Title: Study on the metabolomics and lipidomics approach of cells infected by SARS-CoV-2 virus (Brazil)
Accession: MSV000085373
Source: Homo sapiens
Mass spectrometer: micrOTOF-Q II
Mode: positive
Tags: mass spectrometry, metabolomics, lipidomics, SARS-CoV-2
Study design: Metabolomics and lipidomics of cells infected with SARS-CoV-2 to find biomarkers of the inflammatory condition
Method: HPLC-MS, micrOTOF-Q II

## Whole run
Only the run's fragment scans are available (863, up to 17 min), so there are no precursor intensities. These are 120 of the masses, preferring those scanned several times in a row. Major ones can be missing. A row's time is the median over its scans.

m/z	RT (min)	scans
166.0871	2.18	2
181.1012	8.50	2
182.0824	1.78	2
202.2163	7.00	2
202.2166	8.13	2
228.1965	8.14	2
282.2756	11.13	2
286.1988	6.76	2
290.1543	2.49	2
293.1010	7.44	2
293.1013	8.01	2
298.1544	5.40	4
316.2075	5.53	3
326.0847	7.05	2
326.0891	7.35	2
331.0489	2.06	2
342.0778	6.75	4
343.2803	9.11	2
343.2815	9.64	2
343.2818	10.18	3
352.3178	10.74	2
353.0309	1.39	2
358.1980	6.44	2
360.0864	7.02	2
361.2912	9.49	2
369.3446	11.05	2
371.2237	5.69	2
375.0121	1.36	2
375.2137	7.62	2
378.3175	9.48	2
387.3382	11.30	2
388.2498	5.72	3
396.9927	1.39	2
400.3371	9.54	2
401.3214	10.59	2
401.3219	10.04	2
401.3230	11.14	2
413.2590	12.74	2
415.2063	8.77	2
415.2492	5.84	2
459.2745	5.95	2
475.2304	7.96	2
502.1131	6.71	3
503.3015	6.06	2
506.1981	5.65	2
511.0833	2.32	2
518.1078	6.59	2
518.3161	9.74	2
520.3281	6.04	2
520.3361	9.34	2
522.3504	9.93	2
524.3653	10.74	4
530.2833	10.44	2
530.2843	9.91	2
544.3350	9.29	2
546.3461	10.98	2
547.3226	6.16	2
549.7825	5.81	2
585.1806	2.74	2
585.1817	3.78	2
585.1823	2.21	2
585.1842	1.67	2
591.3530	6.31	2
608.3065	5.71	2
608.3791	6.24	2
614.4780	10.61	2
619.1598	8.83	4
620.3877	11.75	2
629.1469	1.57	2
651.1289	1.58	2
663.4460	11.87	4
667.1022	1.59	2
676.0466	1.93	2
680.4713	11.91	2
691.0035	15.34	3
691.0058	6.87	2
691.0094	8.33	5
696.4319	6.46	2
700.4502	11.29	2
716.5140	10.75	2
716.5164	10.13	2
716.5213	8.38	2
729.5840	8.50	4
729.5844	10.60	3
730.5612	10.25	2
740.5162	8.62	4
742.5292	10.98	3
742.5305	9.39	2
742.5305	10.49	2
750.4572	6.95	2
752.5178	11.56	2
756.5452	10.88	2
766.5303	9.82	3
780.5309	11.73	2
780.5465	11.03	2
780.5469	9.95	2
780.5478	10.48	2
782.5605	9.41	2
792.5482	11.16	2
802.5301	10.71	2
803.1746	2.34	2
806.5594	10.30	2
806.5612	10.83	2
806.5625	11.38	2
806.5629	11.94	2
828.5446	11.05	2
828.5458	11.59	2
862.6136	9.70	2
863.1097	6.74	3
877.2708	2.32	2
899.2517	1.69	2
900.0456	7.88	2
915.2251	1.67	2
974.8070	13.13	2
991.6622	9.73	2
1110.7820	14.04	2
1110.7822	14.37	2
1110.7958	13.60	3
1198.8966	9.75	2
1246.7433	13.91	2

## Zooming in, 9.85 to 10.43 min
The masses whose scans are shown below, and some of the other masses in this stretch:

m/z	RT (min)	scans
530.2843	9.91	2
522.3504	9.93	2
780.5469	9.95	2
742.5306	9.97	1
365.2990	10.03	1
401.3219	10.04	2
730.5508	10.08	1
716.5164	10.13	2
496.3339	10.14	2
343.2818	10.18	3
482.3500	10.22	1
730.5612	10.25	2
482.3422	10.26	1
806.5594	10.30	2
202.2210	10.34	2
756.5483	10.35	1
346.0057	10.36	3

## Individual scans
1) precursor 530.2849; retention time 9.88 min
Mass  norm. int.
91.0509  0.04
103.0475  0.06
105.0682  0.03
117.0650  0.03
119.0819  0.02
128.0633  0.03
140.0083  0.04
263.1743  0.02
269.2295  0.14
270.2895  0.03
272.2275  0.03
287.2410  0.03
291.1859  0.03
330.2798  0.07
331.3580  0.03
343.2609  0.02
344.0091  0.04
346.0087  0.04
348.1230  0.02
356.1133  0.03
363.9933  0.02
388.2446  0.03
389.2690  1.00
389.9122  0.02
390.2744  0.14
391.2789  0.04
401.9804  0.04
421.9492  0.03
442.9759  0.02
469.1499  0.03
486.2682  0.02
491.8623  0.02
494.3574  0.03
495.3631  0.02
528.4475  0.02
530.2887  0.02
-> Neutral losses: C2H8NO4P to 389.2690. Best ion formula, uncertain: C26H45NO8P+. Likely class: Glycerophospholipids.

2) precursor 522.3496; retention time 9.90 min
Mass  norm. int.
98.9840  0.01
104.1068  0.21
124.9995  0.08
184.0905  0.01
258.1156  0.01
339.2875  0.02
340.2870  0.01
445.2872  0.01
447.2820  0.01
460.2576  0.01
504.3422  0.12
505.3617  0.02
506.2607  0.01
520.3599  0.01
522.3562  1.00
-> The ion is C26H53NO7P+. Likely class: Glycerophospholipids.

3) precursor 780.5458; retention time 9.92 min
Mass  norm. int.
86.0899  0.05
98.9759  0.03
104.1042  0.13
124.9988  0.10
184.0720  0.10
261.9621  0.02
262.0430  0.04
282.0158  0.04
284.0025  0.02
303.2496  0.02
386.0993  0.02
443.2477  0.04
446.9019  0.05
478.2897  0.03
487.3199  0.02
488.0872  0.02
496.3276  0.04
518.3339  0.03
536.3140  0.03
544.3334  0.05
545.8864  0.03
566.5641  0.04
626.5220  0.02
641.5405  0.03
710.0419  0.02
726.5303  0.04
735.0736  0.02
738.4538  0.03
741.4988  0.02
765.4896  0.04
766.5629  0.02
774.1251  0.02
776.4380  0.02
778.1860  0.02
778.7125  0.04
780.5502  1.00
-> [M+H]+ of PC 36:5, C44H78NO8P (rule-based lipid annotation). Sum composition; the individual chains are not resolved.

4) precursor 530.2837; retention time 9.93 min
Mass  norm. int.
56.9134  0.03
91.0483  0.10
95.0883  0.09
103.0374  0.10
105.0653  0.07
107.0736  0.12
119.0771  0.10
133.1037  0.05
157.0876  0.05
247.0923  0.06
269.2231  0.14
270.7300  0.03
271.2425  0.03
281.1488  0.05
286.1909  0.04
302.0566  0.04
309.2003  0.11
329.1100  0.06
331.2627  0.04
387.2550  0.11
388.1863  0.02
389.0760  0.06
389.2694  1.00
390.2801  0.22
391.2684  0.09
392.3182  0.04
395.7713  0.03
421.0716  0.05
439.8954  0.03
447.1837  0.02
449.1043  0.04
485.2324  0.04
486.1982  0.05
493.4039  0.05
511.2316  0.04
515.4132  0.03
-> Neutral losses: C2H8NO4P to 389.2694. Best ion formula, uncertain: C26H45NO8P+.

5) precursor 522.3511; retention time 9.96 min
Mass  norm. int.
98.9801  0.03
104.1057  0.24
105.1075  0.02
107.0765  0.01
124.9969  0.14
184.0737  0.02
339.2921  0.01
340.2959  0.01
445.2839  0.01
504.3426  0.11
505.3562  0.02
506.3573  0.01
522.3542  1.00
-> The ion is C26H53NO7P+.

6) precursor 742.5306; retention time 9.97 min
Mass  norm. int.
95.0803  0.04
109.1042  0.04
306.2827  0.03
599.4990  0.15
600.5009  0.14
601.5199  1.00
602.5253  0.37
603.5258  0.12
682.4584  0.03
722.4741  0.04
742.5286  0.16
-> Fragments are those of a phosphatidylethanolamine. Mass fits PE 36:3, C41H76NO8P, as [M+H]+. Only the total of carbons and double bonds is known.

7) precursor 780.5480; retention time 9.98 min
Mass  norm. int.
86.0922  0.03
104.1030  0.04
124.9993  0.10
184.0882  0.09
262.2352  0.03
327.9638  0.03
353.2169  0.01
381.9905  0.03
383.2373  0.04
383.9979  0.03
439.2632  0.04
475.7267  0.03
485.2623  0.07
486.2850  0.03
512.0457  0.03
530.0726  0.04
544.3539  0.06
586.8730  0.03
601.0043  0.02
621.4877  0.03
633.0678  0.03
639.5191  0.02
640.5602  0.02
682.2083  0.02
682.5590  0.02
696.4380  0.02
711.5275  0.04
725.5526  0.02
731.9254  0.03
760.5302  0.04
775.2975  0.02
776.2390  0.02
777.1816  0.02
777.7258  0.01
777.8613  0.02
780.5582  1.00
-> Probably PC 36:5, C44H79NO8P, as [M]+.

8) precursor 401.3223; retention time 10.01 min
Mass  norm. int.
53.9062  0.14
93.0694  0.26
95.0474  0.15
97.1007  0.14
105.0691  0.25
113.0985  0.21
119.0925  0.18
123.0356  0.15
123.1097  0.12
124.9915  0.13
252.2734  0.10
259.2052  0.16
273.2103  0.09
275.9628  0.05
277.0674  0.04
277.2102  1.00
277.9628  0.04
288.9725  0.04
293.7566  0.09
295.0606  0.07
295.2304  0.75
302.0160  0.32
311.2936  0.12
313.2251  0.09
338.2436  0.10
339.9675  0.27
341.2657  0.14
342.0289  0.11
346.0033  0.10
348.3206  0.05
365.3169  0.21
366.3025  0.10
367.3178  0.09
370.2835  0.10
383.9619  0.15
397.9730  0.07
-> Neutral losses: CH5N to 370.2835. Fragments with one fitting formula: 105.0691 C8H9+, 97.1007 C7H13+, 93.0694 C7H9+. No confident formula. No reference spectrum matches.

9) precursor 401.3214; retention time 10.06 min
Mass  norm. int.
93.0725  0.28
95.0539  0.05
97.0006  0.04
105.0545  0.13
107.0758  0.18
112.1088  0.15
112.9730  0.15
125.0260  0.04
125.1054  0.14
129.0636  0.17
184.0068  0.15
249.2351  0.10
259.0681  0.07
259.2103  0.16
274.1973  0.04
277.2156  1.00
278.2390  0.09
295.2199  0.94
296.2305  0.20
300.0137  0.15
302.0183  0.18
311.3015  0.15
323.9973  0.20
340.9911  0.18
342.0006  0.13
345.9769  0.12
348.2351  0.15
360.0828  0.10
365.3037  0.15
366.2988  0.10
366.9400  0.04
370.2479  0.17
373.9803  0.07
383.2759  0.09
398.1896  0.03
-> Neutral losses: 2 H2O to 365.3037. Fragments with one fitting formula: 105.0545 C4H9O3+. No confident formula. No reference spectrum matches.

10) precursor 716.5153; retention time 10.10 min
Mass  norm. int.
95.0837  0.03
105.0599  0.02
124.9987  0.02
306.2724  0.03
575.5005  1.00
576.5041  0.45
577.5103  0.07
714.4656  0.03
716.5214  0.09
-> Fragments are those of a phosphatidylethanolamine. Mass fits PE 34:2, C39H74NO8P, as [M+H]+.

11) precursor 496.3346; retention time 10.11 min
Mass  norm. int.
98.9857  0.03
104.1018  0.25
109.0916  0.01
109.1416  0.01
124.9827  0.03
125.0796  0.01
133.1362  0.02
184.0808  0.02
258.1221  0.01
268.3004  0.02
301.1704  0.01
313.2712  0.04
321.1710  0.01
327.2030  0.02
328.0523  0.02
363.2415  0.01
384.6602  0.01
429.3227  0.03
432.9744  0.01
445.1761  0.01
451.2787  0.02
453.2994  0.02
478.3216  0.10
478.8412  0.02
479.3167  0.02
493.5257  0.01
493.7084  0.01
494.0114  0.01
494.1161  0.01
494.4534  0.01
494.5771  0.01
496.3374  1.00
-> Best ion formula, uncertain: C24H51NO7P+.

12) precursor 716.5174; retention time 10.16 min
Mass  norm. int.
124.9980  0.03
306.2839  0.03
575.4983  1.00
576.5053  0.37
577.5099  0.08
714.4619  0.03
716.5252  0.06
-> Level 3: PE 34:2 | C39H74NO8P | [M+H]+.

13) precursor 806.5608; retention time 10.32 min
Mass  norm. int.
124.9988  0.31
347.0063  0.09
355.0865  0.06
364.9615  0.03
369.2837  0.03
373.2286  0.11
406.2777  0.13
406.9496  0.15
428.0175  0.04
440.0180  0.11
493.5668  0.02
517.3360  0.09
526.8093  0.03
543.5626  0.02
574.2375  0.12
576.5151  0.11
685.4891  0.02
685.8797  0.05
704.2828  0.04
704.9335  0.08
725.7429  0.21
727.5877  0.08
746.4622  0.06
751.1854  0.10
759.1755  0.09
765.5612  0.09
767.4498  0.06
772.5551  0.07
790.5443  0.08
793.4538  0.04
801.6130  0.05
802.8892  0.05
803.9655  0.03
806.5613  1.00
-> Best ion formula, uncertain: C46H81NO8P+. A better scan would help confirm this.

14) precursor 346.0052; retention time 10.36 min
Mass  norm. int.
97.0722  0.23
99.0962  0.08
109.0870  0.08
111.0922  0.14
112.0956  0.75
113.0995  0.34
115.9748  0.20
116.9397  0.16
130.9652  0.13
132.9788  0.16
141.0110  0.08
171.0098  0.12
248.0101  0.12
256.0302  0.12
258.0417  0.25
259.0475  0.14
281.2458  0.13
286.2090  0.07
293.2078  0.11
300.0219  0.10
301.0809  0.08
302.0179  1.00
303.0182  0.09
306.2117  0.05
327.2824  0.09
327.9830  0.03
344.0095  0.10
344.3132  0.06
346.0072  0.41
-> Neutral losses: CO2 to 302.0179. Fragments with one fitting formula: 111.0922 C6H11N2+. No confident formula. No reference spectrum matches.

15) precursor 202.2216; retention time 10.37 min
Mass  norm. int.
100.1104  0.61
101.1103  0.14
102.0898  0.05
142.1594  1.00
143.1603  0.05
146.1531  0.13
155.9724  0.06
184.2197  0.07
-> No confident formula. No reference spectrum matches.

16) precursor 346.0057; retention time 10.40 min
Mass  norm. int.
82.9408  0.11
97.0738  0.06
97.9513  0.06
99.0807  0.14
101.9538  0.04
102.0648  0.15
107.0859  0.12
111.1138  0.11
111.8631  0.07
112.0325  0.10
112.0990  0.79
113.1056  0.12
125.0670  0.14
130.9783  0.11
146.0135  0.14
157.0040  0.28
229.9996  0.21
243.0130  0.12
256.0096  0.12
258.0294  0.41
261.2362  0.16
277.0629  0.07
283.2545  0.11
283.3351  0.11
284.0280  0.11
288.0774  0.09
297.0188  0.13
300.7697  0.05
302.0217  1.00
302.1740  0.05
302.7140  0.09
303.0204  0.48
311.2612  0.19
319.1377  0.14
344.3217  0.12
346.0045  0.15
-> Fragments with one fitting formula: 113.1056 C6H13N2+, 107.0859 C8H11+, 102.0648 C3H8N3O+, 99.0807 C6H11O+. No confident formula. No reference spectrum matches.

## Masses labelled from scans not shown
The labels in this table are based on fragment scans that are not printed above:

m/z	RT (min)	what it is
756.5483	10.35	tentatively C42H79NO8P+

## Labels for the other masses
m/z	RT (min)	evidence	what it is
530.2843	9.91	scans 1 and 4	tentatively C26H45NO8P+
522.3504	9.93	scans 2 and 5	C26H53NO7P+
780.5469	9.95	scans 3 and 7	PC 36:5, C44H78NO8P [M+H]+
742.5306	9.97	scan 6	PE 36:3, C41H76NO8P [M+H]+
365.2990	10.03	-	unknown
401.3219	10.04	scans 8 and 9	unknown
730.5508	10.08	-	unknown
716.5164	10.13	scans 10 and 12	PE 34:2, C39H74NO8P [M+H]+
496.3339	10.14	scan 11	tentatively C24H51NO7P+
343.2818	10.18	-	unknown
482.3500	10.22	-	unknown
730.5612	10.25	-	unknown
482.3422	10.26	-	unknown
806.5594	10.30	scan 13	tentatively C46H81NO8P+
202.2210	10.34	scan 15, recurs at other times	unknown (perhaps background, or a peak's tail)
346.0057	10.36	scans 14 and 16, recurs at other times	unknown (perhaps background, or a peak's tail)